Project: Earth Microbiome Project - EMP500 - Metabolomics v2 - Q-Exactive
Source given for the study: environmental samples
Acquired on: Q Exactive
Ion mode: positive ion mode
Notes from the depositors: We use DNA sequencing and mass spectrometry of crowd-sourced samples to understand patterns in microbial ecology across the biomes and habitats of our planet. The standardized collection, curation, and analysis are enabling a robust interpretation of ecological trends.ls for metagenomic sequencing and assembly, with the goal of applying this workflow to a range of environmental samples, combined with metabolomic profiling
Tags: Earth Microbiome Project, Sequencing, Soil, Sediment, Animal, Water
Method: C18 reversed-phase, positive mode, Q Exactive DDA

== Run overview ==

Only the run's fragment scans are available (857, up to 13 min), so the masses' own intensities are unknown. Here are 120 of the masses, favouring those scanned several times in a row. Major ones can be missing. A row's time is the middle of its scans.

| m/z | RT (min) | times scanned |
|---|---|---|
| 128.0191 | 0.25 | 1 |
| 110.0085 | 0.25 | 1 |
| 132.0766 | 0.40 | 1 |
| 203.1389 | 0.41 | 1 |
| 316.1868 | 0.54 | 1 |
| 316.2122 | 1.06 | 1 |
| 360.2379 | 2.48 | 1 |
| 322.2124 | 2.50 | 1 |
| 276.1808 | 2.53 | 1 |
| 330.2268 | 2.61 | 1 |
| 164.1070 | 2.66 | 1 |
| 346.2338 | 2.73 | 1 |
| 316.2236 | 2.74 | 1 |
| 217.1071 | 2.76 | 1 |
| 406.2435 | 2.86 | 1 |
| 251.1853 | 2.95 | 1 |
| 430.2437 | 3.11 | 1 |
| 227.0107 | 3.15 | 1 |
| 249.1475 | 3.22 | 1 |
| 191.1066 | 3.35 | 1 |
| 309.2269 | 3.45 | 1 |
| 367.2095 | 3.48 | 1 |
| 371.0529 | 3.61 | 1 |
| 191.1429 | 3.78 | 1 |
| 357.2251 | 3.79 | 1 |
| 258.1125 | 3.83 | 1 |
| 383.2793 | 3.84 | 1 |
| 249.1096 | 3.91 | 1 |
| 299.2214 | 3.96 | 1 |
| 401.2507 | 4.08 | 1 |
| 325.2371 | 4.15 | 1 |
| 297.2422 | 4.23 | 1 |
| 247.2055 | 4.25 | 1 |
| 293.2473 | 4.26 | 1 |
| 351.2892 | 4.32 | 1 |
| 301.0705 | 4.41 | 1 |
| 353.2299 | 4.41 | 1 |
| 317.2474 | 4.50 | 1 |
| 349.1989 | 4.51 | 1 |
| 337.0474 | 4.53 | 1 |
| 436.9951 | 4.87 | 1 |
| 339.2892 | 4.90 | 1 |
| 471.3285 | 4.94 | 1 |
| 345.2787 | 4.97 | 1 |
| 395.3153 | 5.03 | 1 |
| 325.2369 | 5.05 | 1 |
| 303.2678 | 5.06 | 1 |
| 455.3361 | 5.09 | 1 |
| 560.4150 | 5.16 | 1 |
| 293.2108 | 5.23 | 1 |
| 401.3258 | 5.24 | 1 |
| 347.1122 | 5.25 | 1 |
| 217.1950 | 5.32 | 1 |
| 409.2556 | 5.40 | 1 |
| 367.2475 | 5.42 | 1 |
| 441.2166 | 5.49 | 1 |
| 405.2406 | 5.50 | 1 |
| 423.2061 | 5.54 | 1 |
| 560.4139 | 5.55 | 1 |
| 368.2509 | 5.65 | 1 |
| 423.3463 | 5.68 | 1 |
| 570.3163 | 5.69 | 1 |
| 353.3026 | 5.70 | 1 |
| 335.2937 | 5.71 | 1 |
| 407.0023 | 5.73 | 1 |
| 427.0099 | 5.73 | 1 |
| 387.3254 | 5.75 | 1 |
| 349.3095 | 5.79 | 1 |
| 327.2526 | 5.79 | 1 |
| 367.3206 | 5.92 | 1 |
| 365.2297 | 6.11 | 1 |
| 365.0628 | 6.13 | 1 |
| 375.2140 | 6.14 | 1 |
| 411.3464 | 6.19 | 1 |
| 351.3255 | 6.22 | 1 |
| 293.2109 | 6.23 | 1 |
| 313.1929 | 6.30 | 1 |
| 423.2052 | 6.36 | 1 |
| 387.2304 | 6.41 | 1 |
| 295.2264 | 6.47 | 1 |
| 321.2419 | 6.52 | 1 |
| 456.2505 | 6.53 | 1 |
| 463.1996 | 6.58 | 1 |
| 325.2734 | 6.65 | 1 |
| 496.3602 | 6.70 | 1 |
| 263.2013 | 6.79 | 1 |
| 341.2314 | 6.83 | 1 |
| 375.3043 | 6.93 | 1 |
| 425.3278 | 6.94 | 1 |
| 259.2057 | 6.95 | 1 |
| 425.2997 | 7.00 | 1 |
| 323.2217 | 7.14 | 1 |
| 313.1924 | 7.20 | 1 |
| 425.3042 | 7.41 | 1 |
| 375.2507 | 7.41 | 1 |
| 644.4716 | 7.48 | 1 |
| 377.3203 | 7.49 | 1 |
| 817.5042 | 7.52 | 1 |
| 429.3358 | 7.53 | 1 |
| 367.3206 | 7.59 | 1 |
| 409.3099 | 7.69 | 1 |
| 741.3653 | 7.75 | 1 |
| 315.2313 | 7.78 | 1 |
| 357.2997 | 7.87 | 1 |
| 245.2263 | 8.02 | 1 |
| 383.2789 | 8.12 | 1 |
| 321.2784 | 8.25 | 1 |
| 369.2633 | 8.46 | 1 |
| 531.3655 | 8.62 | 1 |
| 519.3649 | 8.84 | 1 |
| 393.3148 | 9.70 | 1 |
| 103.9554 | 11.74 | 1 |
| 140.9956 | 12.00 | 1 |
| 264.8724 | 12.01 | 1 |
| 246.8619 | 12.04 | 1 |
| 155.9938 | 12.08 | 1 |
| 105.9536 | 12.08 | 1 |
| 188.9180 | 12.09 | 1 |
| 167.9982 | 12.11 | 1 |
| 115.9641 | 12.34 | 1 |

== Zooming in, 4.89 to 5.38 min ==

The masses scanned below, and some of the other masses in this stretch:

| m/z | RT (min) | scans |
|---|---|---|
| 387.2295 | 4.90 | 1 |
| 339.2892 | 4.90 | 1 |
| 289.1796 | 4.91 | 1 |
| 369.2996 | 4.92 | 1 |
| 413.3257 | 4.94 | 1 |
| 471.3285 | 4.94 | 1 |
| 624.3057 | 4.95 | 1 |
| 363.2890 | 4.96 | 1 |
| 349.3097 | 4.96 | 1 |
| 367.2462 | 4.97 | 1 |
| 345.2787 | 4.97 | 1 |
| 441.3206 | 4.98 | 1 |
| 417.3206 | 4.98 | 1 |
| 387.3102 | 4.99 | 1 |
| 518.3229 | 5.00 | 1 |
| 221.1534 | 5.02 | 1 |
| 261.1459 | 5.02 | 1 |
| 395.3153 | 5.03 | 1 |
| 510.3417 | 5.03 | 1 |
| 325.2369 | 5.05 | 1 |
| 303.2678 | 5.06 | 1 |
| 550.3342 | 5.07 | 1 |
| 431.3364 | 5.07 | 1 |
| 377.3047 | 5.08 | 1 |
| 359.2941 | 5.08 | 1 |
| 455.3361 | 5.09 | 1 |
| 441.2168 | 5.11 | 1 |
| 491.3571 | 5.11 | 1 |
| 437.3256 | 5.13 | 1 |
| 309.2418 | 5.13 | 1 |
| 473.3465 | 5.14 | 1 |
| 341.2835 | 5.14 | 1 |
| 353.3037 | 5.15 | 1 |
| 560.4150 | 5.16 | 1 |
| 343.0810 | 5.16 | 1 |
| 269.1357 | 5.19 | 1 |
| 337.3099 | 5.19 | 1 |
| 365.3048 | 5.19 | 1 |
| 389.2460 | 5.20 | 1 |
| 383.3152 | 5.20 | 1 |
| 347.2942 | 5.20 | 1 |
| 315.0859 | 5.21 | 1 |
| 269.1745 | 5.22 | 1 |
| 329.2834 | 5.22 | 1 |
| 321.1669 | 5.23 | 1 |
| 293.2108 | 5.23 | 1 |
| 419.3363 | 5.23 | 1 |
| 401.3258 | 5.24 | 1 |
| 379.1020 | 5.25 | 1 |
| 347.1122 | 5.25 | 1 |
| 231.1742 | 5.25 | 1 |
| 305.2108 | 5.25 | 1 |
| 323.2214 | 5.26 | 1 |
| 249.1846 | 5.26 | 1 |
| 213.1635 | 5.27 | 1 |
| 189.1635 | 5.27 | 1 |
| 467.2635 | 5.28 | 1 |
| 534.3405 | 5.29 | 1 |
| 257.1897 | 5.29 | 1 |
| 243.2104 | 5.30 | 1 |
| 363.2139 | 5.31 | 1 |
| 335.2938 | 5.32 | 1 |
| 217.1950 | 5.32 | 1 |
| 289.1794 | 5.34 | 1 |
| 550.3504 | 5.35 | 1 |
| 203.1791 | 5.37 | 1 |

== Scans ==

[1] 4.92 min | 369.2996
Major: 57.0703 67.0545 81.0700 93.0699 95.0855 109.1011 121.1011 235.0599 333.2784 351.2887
Ion formula C22H41O4+; adduct and structure open.
Peak assignments:
  57.0703 C4H9+
  67.0545 C5H7+
  81.0700 C6H9+
  93.0699 C7H9+
  95.0855 C7H11+
  109.1011 C8H13+
  333.2784 C22H37O2+ loss of 2 H2O
  351.2887 C22H39O3+ loss of H2O

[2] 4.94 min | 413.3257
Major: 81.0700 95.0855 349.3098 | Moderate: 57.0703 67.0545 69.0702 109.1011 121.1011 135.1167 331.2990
Ion C24H45O5+, likely [M+H]+ of C24H44O5; structure open. Likely class: Fatty Acyls.
Peak assignments:
  57.0703 C4H9+
  67.0545 C5H7+
  69.0702 C5H9+
  81.0700 C6H9+
  95.0855 C7H11+
  109.1011 C8H13+
  331.2990 C23H39O+
  349.3098 C23H41O2+ loss of CH2O2 + H2O

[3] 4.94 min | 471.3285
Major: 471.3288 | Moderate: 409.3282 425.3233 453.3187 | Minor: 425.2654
Best ion formula, uncertain: C24H48NaO7+.
Peak assignments:
  409.3282 C23H46NaO4+ loss of CH2O3
  425.3233 C23H46NaO5+ loss of CH2O2
  453.3187 C24H46NaO6+ loss of H2O
  471.3288 C24H48NaO7+ precursor

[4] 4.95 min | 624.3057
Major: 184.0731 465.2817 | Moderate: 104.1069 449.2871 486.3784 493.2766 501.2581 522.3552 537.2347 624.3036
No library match. Formula: undetermined. Small ions: 104.1069 C5H14NO+. Possible markers: 104.1069 (choline).

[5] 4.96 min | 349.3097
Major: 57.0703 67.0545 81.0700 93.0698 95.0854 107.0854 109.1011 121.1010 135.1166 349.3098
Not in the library, but it fragments like FA 18:2 offset by +68.0626 = +C5H8. Likely C23H40O2, observed as [M+H]+. Treat the relationship as a lead only.
Peak assignments:
  57.0703 C4H9+
  67.0545 C5H7+
  81.0700 C6H9+
  93.0698 C7H9+
  95.0854 C7H11+
  107.0854 C8H11+
  109.1011 C8H13+
  349.3098 C23H41O2+ precursor

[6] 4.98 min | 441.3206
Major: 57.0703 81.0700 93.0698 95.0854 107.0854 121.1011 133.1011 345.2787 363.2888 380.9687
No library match. Formula candidates: C25H45O6+, score 0.84. Top candidate: [M+H]+ of C25H44O6. If C25H45O6+: peaks explained: 363.2888 C23H39O3+, 345.2787 C23H37O2+, 107.0854 C8H11+, 95.0854 C7H11+, 93.0698 C7H9+, 81.0700 C6H9+, 57.0703 C4H9+.

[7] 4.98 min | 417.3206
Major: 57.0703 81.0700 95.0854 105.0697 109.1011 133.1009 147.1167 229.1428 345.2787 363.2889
Best ion formula, uncertain: C23H45O6+.
Peak assignments:
  57.0703 C4H9+
  81.0700 C6H9+
  95.0854 C7H11+
  105.0697 C8H9+
  109.1011 C8H13+
  229.1428 C12H21O4+
  345.2787 C23H37O2+
  363.2889 C23H39O3+ loss of 3 H2O

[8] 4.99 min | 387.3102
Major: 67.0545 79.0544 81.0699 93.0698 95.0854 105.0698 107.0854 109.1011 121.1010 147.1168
Best ion formula, uncertain: C22H43O5+.
Peak assignments:
  67.0545 C5H7+
  79.0544 C6H7+
  81.0699 C6H9+
  93.0698 C7H9+
  95.0854 C7H11+
  105.0698 C8H9+
  107.0854 C8H11+
  109.1011 C8H13+

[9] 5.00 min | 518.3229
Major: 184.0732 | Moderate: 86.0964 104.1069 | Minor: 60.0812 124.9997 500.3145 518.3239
Best ion formula, uncertain: C24H50NNaO7P+. Likely class: Glycerophospholipids. This ion alone may not settle the call.
Peak assignments:
  86.0964 C5H12N+
  104.1069 C5H14NO+
  518.3239 C24H50NNaO7P+ precursor

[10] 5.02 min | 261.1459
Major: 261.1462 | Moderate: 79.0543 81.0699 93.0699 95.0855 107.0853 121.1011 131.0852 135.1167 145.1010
Best ion formula, uncertain: C14H22NaO3+.
Peak assignments:
  79.0543 C6H7+
  81.0699 C6H9+
  93.0699 C7H9+
  95.0855 C7H11+
  107.0853 C8H11+
  261.1462 C14H22NaO3+ precursor

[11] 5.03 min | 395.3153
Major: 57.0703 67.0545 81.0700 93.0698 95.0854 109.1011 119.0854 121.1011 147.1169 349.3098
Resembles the [M+H-H2O]+ spectrum of FA 20:2;O (m/z 307.2632); the precursor differs by +C4H8O2. Ion formula C24H43O4+. The formula is firmer than the structure.
Peak assignments:
  57.0703 C4H9+
  67.0545 C5H7+
  81.0700 C6H9+
  93.0698 C7H9+
  95.0854 C7H11+
  109.1011 C8H13+
  119.0854 C9H11+

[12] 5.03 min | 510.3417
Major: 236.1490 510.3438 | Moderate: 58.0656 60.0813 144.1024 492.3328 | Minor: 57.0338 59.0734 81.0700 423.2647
Ion formula C28H48NO7+; adduct and structure open.
Peak assignments:
  58.0656 C3H8N+
  60.0813 C3H10N+
  144.1024 C7H14NO2+
  236.1490 C10H22NO5+
  492.3328 C28H46NO6+ loss of H2O
  510.3438 C28H48NO7+ precursor

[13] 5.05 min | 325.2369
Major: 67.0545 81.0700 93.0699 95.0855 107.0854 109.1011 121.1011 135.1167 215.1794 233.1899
Probably MG 16:3, C19H32O4, as [M+H]+.
Peak assignments:
  67.0545 C5H7+
  81.0700 C6H9+
  93.0699 C7H9+
  95.0855 C7H11+
  107.0854 C8H11+
  109.1011 C8H13+
  215.1794 C16H23+
  233.1899 C16H25O+ loss of C3H8O3

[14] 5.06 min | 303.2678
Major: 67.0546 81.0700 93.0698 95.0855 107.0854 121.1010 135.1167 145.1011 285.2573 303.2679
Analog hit: FA 20:3 | [M+H-H2O]+ | delta +14.0157 | +CH2. That gives C21H35O+. Likely change: one more CH2 (methylated form or homolog).
Peak assignments:
  67.0546 C5H7+
  81.0700 C6H9+
  93.0698 C7H9+
  95.0855 C7H11+
  107.0854 C8H11+
  285.2573 C21H33+ loss of H2O
  303.2679 C21H35O+ precursor

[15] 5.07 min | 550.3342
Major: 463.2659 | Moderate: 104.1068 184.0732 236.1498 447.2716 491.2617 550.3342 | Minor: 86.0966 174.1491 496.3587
A weak lead: LDGTS 18:3;O2, C28H49NO8, [M+Na]+. This ion alone may not settle the call.
Peak assignments:
  104.1068 C5H14NO+
  236.1498 C10H22NO5+
  447.2716 C24H40NaO6+
  463.2659 C24H40NaO7+ loss of C4H9NO
  491.2617 C25H40NaO8+ loss of C3H9N
  550.3342 C28H49NNaO8+ precursor

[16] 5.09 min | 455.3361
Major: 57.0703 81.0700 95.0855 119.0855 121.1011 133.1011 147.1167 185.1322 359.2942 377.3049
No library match. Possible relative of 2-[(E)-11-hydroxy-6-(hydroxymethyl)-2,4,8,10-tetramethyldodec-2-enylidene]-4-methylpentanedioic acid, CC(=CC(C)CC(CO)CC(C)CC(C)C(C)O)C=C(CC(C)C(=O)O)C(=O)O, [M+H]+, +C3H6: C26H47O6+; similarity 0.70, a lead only. Formula candidates: C26H47O6+, score 0.90. Top candidate: [M+H]+ of C26H46O6. If C26H47O6+: fragments: 377.3049 C24H41O3+, 359.2942 C24H39O2+, 185.1322 C14H17+, 119.0855 C9H11+, 95.0855 C7H11+, 81.0700 C6H9+, 57.0703 C4H9+.

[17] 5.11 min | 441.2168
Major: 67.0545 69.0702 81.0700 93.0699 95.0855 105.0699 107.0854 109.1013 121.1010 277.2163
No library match. Formula: undetermined. Small ions: 109.1013 C8H13+, 107.0854 C8H11+, 105.0699 C8H9+, 95.0855 C7H11+, 93.0699 C7H9+, 81.0700 C6H9+, 69.0702 C5H9+, 67.0545 C5H7+.

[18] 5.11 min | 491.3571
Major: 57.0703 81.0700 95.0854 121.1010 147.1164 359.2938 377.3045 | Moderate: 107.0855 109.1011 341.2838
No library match. Formula candidates: C26H51O8+, score 0.85. Top candidate: [M+H]+ of C26H50O8. If C26H51O8+: fragment formulas: 377.3045 C24H41O3+, 359.2938 C24H39O2+, 341.2838 C24H37O+, 109.1011 C8H13+, 107.0855 C8H11+, 95.0854 C7H11+, 81.0700 C6H9+, 57.0703 C4H9+.

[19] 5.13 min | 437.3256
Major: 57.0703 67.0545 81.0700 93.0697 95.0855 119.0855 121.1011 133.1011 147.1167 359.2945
Formula only (level 4): ion C26H45O5+; adduct uncertain.
Peak assignments:
  57.0703 C4H9+
  67.0545 C5H7+
  81.0700 C6H9+
  93.0697 C7H9+
  95.0855 C7H11+
  119.0855 C9H11+
  359.2945 C24H39O2+ loss of C2H6O3

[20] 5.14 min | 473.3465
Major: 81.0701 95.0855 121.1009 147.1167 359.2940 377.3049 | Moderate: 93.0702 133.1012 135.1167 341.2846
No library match. Formula candidates: C26H49O7+, score 0.80. Top candidate: [M+H]+ of C26H48O7. If C26H49O7+: assigned product ions: 377.3049 C24H41O3+, 359.2940 C24H39O2+, 341.2846 C24H37O+, 95.0855 C7H11+, 93.0702 C7H9+, 81.0701 C6H9+.

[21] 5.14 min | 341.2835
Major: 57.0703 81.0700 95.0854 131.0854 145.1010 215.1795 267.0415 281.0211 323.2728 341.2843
Ion formula C24H37O+; adduct and structure open. This scan alone may not settle the call.
Peak assignments:
  57.0703 C4H9+
  81.0700 C6H9+
  95.0854 C7H11+
  215.1795 C16H23+
  323.2728 C24H35+ loss of H2O
  341.2843 C24H37O+ precursor

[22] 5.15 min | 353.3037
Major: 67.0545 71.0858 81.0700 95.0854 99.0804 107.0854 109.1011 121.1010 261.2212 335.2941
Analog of FA 18:2;O; mass difference +56.0626, +C4H8. Ion C22H41O3+, neutral C22H40O3. Most simply C4H8 more (longer chain), position undetermined. Treat the relationship as a lead only.
Peak assignments:
  67.0545 C5H7+
  71.0858 C5H11+
  81.0700 C6H9+
  95.0854 C7H11+
  99.0804 C6H11O+
  107.0854 C8H11+
  109.1011 C8H13+
  335.2941 C22H39O2+ loss of H2O

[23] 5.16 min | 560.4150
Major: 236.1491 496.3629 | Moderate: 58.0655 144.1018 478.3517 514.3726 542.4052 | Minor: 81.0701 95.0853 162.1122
Formula C30H57NO8 ([M+H]+), rings plus double bonds: 3. No structure assigned.
Peak assignments:
  58.0655 C3H8N+
  144.1018 C7H14NO2+
  236.1491 C10H22NO5+
  478.3517 C28H48NO5+
  496.3629 C28H50NO6+
  514.3726 C28H52NO7+ loss of C2H6O
  542.4052 C30H56NO7+ loss of H2O

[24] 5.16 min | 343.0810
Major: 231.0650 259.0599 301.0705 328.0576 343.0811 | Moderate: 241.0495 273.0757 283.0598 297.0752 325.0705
Ion C18H15O7+, likely [M+H]+ of C18H14O7; structure open.
Chance of each structure for C18H14O7 [M+H]+:
  CC(=O)C1=C(O)C=C2Oc3c4c(c(C)c(O)c3C2(C)C1=O)OCC4=O (0.08)
  CC(=O)c1c(Cc2cc(O)cc(=O)o2)cc2cc(O)cc(O)c2c1O (0.06)
  O=C1CC(O)Cc2c1c(O)c1c(O)c3c(cc1c2O)OC1OC=CC31 (0.03)
  other (0.83)
Peak assignments:
  231.0650 C13H11O4+
  241.0495 C14H9O4+
  259.0599 C14H11O5+ loss of C4H4O2
  273.0757 C15H13O5+ loss of C3H2O2
  283.0598 C16H11O5+ loss of C2H4O2
  297.0752 C17H13O5+ loss of CH2O2
  301.0705 C16H13O6+ loss of C2H2O
  325.0705 C18H13O6+ loss of H2O
  328.0576 C17H12O7+•
  343.0811 C18H15O7+ precursor

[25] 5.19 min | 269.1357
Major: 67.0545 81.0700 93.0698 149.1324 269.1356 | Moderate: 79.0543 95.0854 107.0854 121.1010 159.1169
Best ion formula, uncertain: C18H19O2+. The selected precursor is its M+2 isotope peak.

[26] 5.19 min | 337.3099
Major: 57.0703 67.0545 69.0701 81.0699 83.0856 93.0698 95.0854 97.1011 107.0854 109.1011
Ion formula C22H41O2+; adduct and structure open.
Peak assignments:
  57.0703 C4H9+
  67.0545 C5H7+
  69.0701 C5H9+
  81.0699 C6H9+
  83.0856 C6H11+
  93.0698 C7H9+
  95.0854 C7H11+
  97.1011 C7H13+
  107.0854 C8H11+
  109.1011 C8H13+

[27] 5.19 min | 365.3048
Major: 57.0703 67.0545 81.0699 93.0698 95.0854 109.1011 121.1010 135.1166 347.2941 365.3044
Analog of FA 18:2;O; mass difference +68.0626, +C5H8. That gives C23H40O3 ([M+H]+). Treat the relationship as a lead only.
Peak assignments:
  57.0703 C4H9+
  67.0545 C5H7+
  81.0699 C6H9+
  93.0698 C7H9+
  95.0854 C7H11+
  109.1011 C8H13+
  347.2941 C23H39O2+ loss of H2O
  365.3044 C23H41O3+ precursor

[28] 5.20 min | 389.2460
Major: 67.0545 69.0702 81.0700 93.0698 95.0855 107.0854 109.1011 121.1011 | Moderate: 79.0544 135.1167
Formula only (level 4): C22H38O3, [M+K]+.
Peak assignments:
  67.0545 C5H7+
  69.0702 C5H9+
  79.0544 C6H7+
  81.0700 C6H9+
  93.0698 C7H9+
  95.0855 C7H11+
  107.0854 C8H11+
  109.1011 C8H13+

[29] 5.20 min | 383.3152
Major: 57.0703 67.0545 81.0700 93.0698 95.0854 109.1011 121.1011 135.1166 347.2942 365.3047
Ion C23H43O4+, likely [M+H]+ of C23H42O4; structure open.
Peak assignments:
  57.0703 C4H9+
  67.0545 C5H7+
  81.0700 C6H9+
  93.0698 C7H9+
  95.0854 C7H11+
  109.1011 C8H13+
  347.2942 C23H39O2+ loss of 2 H2O
  365.3047 C23H41O3+ loss of H2O

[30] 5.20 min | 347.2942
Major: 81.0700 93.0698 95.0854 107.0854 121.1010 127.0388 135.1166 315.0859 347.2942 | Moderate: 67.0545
Appears at about the same time as scan 27, and the two masses fit one molecule, C23H40O3, as [M+H]+ there and [M+H-H2O]+ here. That would make the ion C23H39O2+.
Peak assignments:
  67.0545 C5H7+
  81.0700 C6H9+
  93.0698 C7H9+
  95.0854 C7H11+
  107.0854 C8H11+
  347.2942 C23H39O2+ precursor

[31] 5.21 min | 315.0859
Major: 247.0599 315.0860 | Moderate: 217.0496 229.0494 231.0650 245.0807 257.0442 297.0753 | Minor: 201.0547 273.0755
Ion formula C17H15O6+; adduct and structure open.
Peak assignments:
  201.0547 C12H9O3+
  217.0496 C12H9O4+ loss of C5H6O2
  229.0494 C13H9O4+ loss of C4H6O2
  231.0650 C13H11O4+ loss of C4H4O2
  245.0807 C14H13O4+ loss of C3H2O2
  247.0599 C13H11O5+ loss of C4H4O
  257.0442 C14H9O5+ loss of C3H6O
  273.0755 C15H13O5+ loss of C2H2O
  297.0753 C17H13O5+ loss of H2O
  315.0860 C17H15O6+ precursor

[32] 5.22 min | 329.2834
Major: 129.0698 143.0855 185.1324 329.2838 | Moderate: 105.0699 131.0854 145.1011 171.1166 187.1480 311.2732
Ion formula C23H37O+; adduct and structure open.
Peak assignments:
  105.0699 C8H9+
  129.0698 C10H9+
  143.0855 C11H11+
  171.1166 C13H15+
  185.1324 C14H17+
  187.1480 C14H19+
  311.2732 C23H35+ loss of H2O
  329.2838 C23H37O+ precursor

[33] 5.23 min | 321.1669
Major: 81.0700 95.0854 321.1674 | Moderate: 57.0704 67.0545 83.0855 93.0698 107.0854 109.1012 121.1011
Ion C16H26NaO5+, likely [M+Na]+ of C16H26O5; structure open.
Chance of each structure for C16H26O5 [M+Na]+:
  CC1CCC2C(C)C(O)OC3OC4(C)CCC1C32COO4 (0.10)
  Artemether, COC1OC2OC3(C)CCC4C(C)CCC(C1C)C24OO3 (0.06)
  other (0.84)
Peak assignments:
  57.0704 C4H9+
  67.0545 C5H7+
  81.0700 C6H9+
  83.0855 C6H11+
  93.0698 C7H9+
  95.0854 C7H11+
  107.0854 C8H11+
  109.1012 C8H13+
  321.1674 C16H26NaO5+ precursor

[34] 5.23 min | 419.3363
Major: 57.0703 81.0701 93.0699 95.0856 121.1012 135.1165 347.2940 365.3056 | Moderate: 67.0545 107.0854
Ion C23H47O6+, likely [M+H]+ of C23H46O6; structure open. Likely class: Fatty Acyls.
Chance of each structure for C23H46O6 [M+H]+:
  9,10,12,13-tetrahydroxytricosanoic acid, CCCCCCCCCCC(O)C(O)CC(O)C(O)CCCCCCCC(=O)O (0.11)
  CCCCCCCC(O)C(O)CCC(O)C(O)CCCCCCCCCC(=O)O (in silico) (0.07)
  other (0.82)
Peak assignments:
  57.0703 C4H9+
  67.0545 C5H7+
  81.0701 C6H9+
  93.0699 C7H9+
  95.0856 C7H11+
  107.0854 C8H11+
  347.2940 C23H39O2+
  365.3056 C23H41O3+ loss of 3 H2O

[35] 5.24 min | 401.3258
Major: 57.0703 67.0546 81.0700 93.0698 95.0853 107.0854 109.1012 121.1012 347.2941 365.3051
Elutes with scan 34, and the two masses fit one molecule, C23H46O6, as [M+H]+ there and [M+H-H2O]+ here. That would make the ion C23H45O5+.
Peak assignments:
  67.0546 C5H7+
  81.0700 C6H9+
  93.0698 C7H9+
  95.0853 C7H11+
  107.0854 C8H11+
  109.1012 C8H13+
  347.2941 C23H39O2+ loss of 3 H2O
  365.3051 C23H41O3+ loss of 2 H2O

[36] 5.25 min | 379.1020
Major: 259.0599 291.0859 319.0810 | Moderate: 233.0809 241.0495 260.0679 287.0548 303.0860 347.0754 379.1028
Ion C18H19O9+, likely [M+H]+ of C18H18O9; structure open.
Peak assignments:
  233.0809 C13H13O4+
  241.0495 C14H9O4+
  259.0599 C14H11O5+
  260.0679 C14H12O5+•
  287.0548 C15H11O6+ loss of C3H8O3
  291.0859 C15H15O6+ loss of C3H4O3
  303.0860 C16H15O6+ loss of C2H4O3
  319.0810 C16H15O7+ loss of C2H4O2
  347.0754 C17H15O8+ loss of CH4O
  379.1028 C18H19O9+ precursor

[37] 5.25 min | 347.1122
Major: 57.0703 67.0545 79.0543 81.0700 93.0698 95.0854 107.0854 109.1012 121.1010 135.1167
Formula only (level 4): C18H18O7, [M+H]+.
Peak assignments:
  57.0703 C4H9+
  67.0545 C5H7+
  79.0543 C6H7+
  81.0700 C6H9+
  93.0698 C7H9+
  95.0854 C7H11+
  107.0854 C8H11+
  109.1012 C8H13+

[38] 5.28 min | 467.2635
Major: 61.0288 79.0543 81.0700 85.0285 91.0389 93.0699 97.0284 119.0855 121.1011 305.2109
Probably MGMG 16:4, C25H40O9, as [M+H-H2O]+.
Peak assignments:
  61.0288 C2H5O2+
  79.0543 C6H7+
  81.0700 C6H9+
  85.0285 C4H5O2+
  91.0389 C3H7O3+
  93.0699 C7H9+
  97.0284 C5H5O2+
  119.0855 C9H11+
  305.2109 C19H29O3+

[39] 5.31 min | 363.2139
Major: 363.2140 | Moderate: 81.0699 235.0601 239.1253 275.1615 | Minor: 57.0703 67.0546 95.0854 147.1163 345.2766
Ion formula C19H32NaO5+; adduct and structure open. This ion alone may not settle the call.
Peak assignments:
  57.0703 C4H9+
  67.0546 C5H7+
  81.0699 C6H9+
  95.0854 C7H11+
  239.1253 C11H20NaO4+
  275.1615 C15H24NaO3+ loss of C4H8O2
  363.2140 C19H32NaO5+ precursor

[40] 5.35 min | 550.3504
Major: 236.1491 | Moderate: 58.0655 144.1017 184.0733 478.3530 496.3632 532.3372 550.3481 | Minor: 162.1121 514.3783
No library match. Formula: undetermined. Small ions: 144.1017 C7H14NO2+, 58.0655 C3H8N+.

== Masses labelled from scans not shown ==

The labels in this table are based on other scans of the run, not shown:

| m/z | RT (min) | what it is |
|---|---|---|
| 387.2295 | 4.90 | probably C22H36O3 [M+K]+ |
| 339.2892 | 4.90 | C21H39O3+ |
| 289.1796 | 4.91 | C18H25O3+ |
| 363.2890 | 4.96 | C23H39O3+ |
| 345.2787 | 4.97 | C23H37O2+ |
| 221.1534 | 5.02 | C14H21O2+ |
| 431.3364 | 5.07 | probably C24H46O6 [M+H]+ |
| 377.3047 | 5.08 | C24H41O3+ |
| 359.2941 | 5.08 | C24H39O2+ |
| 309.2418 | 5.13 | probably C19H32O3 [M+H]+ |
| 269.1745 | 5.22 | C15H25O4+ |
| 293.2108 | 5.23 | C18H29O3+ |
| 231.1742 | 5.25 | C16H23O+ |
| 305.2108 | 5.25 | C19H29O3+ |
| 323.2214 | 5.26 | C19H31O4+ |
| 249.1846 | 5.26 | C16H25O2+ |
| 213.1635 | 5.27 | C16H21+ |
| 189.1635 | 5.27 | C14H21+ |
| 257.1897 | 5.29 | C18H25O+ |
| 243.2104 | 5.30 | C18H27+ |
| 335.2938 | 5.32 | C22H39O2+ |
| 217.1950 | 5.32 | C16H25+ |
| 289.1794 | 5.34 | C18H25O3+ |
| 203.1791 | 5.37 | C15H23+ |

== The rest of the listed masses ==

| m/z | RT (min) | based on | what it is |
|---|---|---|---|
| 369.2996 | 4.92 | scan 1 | C22H41O4+ |
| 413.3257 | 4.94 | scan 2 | probably C24H44O5 [M+H]+ |
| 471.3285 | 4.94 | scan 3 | tentatively C24H48NaO7+ |
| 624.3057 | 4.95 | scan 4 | unassigned |
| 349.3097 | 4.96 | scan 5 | probably C23H40O2 [M+H]+ |
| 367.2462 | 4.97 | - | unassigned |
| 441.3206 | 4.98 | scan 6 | unassigned |
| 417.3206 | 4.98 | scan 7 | tentatively C23H45O6+ |
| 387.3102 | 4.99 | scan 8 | tentatively C22H43O5+ |
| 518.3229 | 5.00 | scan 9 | tentatively C24H50NNaO7P+ |
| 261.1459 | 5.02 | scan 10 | tentatively C14H22NaO3+ |
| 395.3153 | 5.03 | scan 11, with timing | probably [M+H-2H2O]+ of the molecule that gives 431.3364 (C24H46O6) |
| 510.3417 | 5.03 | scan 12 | C28H48NO7+ |
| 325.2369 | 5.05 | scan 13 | likely MG 16:3, C19H32O4 [M+H]+ |
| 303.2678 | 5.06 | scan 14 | C21H35O+ |
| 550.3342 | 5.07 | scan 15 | tentatively LDGTS 18:3;O2, C28H49NO8 [M+Na]+ |
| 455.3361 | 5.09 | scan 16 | unassigned |
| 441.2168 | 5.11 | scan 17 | unassigned |
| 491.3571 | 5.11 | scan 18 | unassigned |
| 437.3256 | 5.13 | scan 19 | C26H45O5+ |
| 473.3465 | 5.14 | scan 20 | unassigned |
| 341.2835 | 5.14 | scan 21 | probably C24H37O+ |
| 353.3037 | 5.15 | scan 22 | C22H41O3+ |
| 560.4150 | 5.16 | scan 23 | probably C30H57NO8 [M+H]+ |
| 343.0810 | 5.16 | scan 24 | probably C18H14O7 [M+H]+ |
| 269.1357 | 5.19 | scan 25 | perhaps an isotope peak of C18H19O2+ |
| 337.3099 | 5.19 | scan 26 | C22H41O2+ |
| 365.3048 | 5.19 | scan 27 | probably C23H40O3 [M+H]+ |
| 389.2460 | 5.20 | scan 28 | probably C22H38O3 [M+K]+ |
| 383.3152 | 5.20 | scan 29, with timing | probably [M+H-2H2O]+ of the molecule that gives 419.3363 (C23H46O6) |
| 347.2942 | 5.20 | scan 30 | C23H39O2+ |
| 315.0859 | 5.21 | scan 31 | C17H15O6+ |
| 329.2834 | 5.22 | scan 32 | C23H37O+ |
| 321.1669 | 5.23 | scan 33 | probably C16H26O5 [M+Na]+ |
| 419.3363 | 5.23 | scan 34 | probably C23H46O6 [M+H]+ |
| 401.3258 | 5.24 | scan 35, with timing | probably [M+H-H2O]+ of the molecule that gives 419.3363 (C23H46O6) |
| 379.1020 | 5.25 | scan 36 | probably C18H18O9 [M+H]+ |
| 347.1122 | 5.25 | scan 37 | probably C18H18O7 [M+H]+ |
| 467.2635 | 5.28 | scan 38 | likely MGMG 16:4, C25H40O9 [M+H-H2O]+ |
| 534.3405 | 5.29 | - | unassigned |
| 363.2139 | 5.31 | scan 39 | probably C19H32NaO5+ |
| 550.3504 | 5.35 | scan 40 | unassigned |

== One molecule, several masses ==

- At 5.07 min, 2 masses probably come from one molecule, C24H46O6: 431.3364 [M+H]+ and 395.3153 [M+H-2H2O]+.
- At 5.23 min, 3 masses probably come from one molecule, C23H46O6: 419.3363 [M+H]+, 401.3258 [M+H-H2O]+ and 383.3152 [M+H-2H2O]+.